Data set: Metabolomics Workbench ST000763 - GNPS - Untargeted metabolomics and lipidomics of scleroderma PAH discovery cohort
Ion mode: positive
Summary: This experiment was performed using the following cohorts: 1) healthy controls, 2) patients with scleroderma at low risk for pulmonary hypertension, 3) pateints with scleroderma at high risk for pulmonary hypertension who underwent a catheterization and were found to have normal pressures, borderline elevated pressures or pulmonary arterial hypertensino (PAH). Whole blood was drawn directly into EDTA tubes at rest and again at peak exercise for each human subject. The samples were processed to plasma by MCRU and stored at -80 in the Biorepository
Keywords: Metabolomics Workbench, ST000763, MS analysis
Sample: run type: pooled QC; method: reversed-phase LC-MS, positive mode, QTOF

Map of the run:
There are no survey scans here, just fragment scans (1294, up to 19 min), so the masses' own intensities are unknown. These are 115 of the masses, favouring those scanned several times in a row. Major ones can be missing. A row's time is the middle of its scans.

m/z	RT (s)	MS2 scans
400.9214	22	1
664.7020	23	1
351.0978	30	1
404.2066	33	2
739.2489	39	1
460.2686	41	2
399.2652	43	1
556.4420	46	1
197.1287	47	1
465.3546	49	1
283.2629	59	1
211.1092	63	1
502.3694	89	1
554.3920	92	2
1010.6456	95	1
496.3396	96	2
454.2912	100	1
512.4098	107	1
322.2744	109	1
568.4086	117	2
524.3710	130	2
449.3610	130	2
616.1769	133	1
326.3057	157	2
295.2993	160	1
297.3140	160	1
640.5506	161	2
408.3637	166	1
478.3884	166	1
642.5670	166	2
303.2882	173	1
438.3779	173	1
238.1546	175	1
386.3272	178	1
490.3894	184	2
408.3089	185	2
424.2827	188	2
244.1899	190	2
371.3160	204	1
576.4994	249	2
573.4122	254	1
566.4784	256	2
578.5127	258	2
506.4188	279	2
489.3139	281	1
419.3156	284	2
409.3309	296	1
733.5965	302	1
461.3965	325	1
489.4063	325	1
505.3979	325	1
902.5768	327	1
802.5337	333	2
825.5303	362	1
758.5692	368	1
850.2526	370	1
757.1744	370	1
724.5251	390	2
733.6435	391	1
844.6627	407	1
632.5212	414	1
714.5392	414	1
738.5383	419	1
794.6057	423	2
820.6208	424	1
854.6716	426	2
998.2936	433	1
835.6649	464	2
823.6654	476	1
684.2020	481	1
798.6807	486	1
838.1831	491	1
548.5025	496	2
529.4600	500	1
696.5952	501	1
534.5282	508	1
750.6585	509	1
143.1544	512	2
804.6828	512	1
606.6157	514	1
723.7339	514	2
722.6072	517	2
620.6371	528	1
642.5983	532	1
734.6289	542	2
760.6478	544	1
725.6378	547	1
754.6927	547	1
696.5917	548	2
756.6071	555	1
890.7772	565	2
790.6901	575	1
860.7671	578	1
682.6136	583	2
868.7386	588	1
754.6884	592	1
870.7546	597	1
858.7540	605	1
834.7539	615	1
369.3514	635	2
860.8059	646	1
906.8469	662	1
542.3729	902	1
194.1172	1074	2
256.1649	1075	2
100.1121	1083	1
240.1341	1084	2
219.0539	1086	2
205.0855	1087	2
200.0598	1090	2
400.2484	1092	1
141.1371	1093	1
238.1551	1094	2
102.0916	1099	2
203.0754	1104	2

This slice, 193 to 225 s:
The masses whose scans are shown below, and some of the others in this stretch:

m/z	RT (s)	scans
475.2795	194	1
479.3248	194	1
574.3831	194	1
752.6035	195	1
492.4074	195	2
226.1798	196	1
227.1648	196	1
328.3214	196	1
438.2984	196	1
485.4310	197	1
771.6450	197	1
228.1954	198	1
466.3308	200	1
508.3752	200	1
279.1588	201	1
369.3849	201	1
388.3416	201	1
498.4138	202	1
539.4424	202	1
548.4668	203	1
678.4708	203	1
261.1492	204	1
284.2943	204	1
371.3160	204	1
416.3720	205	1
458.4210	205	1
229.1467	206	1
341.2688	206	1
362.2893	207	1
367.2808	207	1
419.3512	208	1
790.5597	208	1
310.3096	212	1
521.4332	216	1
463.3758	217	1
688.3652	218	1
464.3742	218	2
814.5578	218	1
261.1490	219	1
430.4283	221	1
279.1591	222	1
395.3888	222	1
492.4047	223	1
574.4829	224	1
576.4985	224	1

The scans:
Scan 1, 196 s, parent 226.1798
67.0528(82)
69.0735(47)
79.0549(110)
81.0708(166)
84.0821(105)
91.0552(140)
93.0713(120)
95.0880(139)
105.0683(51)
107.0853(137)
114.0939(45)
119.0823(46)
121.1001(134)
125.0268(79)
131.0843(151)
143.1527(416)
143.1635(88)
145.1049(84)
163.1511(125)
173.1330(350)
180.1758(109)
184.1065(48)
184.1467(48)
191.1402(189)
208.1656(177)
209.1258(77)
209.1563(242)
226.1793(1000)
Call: Precursor loses CH2O2 to 180.1758. Fragments with one fitting formula: 107.0853 C8H11+, 84.0821 C5H10N+, 81.0708 C6H9+, 79.0549 C6H7+.

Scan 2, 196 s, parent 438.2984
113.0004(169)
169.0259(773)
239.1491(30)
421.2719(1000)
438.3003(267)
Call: Formula candidates: C21H45NO6P+ 0.70. Under C21H45NO6P+: peaks explained: 421.2719 C21H42O6P+, 169.0259 C4H10O5P+, 113.0004 CH6O4P+.

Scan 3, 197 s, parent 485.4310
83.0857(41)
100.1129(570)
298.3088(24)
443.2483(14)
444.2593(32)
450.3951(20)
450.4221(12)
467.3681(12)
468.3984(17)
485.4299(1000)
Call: Tentative composition C28H57N2O4+. A better scan would help confirm this.
Annotated peaks: 83.0857 C6H11+; 100.1129 C6H14N+; 485.4299 precursor

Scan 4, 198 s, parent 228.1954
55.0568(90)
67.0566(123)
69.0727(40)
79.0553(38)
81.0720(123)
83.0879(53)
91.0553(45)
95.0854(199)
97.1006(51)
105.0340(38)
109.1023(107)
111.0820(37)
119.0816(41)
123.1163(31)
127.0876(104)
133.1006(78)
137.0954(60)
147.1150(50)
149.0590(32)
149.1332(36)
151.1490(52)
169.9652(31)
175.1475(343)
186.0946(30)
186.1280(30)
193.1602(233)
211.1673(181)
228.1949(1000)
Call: Precursor loses H2O + NH3 to 193.1602. Fragments with one fitting formula: 151.1490 C11H19+, 109.1023 C8H13+, 97.1006 C7H13+, 95.0854 C7H11+.

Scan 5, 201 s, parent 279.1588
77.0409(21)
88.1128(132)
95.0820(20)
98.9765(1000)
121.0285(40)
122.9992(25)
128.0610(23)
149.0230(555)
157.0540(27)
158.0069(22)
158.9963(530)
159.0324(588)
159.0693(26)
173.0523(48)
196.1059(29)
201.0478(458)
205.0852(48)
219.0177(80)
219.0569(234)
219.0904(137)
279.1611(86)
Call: Likely calcium adduct ion: CaC10H27N2O4+.

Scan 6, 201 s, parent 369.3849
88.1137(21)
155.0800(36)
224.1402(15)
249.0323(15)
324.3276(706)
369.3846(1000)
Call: Precursor loses C2H7N to 324.3276. Formula candidates: C23H49N2O+ 0.17.

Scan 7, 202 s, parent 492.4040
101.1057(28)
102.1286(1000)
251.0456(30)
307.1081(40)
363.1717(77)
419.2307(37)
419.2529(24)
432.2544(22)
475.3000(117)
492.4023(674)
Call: Tentative composition C28H55NNaO4+. Another ion of the same compound would help confirm this.
Annotated peaks: 102.1286 C6H16N+; 492.4023 precursor

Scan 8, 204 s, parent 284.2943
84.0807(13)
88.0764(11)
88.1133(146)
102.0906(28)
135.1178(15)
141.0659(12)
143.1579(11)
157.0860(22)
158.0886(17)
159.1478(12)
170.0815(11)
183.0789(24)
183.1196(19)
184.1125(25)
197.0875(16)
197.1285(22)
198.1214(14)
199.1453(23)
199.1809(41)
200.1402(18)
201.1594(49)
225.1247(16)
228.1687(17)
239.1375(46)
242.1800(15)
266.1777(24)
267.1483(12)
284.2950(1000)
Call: Tentative composition C18H38NO+.

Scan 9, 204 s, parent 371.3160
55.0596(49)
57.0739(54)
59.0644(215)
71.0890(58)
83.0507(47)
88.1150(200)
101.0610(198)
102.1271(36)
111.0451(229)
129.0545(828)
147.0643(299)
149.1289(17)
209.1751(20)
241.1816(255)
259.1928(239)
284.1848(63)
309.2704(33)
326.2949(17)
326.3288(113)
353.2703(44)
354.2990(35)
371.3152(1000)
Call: Ion formula C22H43O4+; adduct and structure open. A better scan would help confirm this.
Annotated peaks: 101.0610 C5H9O2+; 111.0451 C6H7O2+; 129.0545 C6H9O3+; 241.1816 C14H25O3+; 259.1928 C14H27O4+; 371.3152 precursor

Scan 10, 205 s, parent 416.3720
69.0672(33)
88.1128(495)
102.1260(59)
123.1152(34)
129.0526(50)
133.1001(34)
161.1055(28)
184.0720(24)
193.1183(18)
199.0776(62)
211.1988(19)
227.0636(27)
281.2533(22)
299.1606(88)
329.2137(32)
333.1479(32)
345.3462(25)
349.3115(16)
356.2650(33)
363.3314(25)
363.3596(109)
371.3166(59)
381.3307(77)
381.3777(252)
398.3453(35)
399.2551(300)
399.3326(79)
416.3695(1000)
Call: Precursor loses C2H7N to 371.3166. Fragments with one fitting formula: 88.1128 C5H14N+.

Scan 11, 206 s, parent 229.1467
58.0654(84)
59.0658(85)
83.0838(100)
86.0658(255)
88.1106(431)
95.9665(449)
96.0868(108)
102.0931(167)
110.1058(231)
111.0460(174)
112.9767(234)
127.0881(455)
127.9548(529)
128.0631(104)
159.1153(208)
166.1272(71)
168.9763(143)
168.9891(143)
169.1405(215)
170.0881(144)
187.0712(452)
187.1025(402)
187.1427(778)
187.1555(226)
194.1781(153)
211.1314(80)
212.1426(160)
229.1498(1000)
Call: Fragments with one fitting formula: 58.0654 C3H8N+.

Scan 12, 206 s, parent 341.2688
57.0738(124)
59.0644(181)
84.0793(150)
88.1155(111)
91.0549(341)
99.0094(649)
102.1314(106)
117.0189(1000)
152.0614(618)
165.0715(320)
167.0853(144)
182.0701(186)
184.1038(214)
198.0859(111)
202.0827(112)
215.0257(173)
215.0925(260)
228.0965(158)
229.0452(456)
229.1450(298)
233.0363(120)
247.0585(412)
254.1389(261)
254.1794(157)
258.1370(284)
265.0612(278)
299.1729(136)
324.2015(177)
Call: Fragments with one fitting formula: 91.0549 C7H7+.

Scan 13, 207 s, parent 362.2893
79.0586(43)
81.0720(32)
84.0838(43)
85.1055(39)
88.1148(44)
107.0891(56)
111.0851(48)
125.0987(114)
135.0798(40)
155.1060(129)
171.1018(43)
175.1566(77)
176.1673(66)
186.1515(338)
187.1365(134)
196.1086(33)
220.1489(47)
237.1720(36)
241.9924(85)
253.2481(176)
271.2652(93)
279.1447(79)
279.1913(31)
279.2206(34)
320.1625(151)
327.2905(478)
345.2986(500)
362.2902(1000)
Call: Tentative composition C19H40NO5+. The call may need more than this one scan. Some main peaks are unassigned, so the spectrum may be mixed.

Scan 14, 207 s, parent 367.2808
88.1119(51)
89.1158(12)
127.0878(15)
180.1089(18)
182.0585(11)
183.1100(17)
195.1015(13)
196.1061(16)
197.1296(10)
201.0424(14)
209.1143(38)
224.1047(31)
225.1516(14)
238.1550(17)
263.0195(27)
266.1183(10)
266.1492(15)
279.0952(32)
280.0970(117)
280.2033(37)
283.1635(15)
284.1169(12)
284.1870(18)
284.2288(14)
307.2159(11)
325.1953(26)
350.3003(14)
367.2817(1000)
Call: Fragments with one fitting formula: 127.0878 C6H11N2O+, 88.1119 C5H14N+.

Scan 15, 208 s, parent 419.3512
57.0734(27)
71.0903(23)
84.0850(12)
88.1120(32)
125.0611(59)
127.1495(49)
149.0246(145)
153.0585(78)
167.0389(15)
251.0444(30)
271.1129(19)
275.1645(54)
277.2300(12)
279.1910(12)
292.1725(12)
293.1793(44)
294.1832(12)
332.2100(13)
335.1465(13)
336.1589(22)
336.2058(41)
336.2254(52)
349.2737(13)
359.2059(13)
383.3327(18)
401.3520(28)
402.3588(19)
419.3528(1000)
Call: Tentative composition C27H47O3+.

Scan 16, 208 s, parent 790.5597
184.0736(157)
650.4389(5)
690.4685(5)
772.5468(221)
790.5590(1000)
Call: Tentative composition C42H81NO10P+.

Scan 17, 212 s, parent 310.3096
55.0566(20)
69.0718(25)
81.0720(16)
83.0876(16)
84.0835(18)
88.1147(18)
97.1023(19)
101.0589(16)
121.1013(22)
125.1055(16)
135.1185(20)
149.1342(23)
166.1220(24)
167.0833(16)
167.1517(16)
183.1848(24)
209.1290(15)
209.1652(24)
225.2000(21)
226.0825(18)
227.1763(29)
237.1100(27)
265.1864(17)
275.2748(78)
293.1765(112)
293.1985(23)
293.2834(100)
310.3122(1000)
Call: Tentative composition C20H40NO+.

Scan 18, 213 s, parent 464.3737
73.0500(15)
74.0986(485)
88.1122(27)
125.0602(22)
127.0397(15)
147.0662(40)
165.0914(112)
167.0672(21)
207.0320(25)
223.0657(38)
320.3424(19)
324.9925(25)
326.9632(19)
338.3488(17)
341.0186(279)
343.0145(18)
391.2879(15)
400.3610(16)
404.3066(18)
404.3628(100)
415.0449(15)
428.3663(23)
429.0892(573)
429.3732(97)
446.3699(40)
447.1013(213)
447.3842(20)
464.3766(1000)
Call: Reads as siloxane background ion. A better scan would help confirm this.

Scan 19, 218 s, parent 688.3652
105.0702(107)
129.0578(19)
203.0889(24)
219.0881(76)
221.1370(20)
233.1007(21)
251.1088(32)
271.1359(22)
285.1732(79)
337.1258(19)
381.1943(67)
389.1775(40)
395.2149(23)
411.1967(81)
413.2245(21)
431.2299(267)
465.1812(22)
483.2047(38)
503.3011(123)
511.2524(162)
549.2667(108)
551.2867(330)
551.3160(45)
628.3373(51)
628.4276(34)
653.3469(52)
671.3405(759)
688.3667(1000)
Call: Precursor loses NH3 to 671.3405. Fragments with one fitting formula: 105.0702 C8H9+.

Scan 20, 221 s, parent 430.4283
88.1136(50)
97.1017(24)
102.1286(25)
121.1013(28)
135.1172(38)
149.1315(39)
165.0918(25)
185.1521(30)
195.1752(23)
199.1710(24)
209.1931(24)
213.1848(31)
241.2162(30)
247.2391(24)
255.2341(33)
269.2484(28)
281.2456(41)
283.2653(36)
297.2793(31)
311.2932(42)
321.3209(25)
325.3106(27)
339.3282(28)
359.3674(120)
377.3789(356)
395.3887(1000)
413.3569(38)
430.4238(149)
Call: C26H56NO3+; most likely C26H52O3 as [M+NH4]+. No structure assigned.
Possible structures for C26H52O3 [M+NH4]+ (probability): 0.05 16-hydroxyhexacosanoic acid, CCCCCCCCCCC(O)CCCCCCCCCCCCCCC(=O)O; 0.04 17-hydroxyhexacosanoic acid, CCCCCCCCCC(O)CCCCCCCCCCCCCCCC(=O)O; 0.04 15-hydroxyhexacosanoic acid, CCCCCCCCCCCC(O)CCCCCCCCCCCCCC(=O)O; 0.04 14-hydroxyhexacosanoic acid, CCCCCCCCCCCCC(O)CCCCCCCCCCCCC(=O)O; 0.04 20-hydroxyhexacosanoic acid, CCCCCCC(O)CCCCCCCCCCCCCCCCCCC(=O)O; 0.79 something else
Annotated peaks: 359.3674 C26H47+; 377.3789 C26H49O+ (loss of 2 H2O + NH3); 395.3887 C26H51O2+ (loss of H2O + NH3); 430.4238 precursor

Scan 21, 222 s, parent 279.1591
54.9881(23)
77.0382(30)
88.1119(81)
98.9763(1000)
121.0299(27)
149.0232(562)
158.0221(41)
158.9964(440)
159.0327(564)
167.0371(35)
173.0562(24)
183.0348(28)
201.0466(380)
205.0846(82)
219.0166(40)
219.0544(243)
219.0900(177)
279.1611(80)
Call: Tentative composition C16H23O4+. Possibly formed in the source. Some main peaks are unassigned, so the spectrum may be mixed.

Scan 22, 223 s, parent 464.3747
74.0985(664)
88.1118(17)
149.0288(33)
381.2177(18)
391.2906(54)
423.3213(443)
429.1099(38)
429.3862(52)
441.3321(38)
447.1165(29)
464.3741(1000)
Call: Tentative composition C28H50NO4+. A better scan would help confirm this.

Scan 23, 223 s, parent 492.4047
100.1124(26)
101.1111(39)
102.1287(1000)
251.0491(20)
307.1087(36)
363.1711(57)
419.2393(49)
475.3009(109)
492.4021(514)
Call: Tentative composition C28H55NNaO4+. Another ion of the same compound would help confirm this.
Annotated peaks: 102.1287 C6H16N+; 492.4021 precursor

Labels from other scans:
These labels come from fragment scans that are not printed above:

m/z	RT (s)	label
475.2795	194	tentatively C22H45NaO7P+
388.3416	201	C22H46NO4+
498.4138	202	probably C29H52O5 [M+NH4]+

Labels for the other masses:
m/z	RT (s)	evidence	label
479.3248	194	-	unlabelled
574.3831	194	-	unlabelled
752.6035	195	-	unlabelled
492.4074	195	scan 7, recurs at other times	tentatively C28H55NNaO4+ (perhaps background, or a peak's tail)
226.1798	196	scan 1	unlabelled
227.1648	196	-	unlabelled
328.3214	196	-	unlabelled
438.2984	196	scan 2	unlabelled
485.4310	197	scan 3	tentatively C28H57N2O4+
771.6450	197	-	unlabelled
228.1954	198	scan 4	unlabelled
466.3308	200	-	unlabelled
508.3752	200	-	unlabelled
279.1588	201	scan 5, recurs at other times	probably a calcium adduct ion (perhaps background, or a peak's tail)
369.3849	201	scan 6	unlabelled
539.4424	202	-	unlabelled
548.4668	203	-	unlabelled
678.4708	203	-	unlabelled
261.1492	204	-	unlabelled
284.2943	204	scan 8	tentatively C18H38NO+
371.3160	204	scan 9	probably C22H43O4+
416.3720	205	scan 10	unlabelled
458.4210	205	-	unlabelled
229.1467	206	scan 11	unlabelled
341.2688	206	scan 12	unlabelled
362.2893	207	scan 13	tentatively C19H40NO5+ (the spectrum may be mixed)
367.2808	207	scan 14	unlabelled
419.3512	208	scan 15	tentatively C27H47O3+
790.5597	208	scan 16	tentatively C42H81NO10P+
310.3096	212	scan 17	tentatively C20H40NO+
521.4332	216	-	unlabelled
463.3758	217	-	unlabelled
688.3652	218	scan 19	unlabelled
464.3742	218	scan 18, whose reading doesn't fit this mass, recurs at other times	unlabelled (perhaps background, or a peak's tail)
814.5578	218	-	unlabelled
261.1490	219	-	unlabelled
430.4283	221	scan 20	probably C26H52O3 [M+NH4]+
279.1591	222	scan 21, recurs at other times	tentatively C16H23O4+ (the spectrum may be mixed) (perhaps background, or a peak's tail)
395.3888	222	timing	probably [M+H-H2O]+ of the molecule that gives 430.4283 (C26H52O3)
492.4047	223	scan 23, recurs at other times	tentatively C28H55NNaO4+ (perhaps background, or a peak's tail)
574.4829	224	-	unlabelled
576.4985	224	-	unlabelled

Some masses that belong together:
- At 221 s, 2 masses probably come from one molecule, C26H52O3: 430.4283 [M+NH4]+ and 395.3888 [M+H-H2O]+.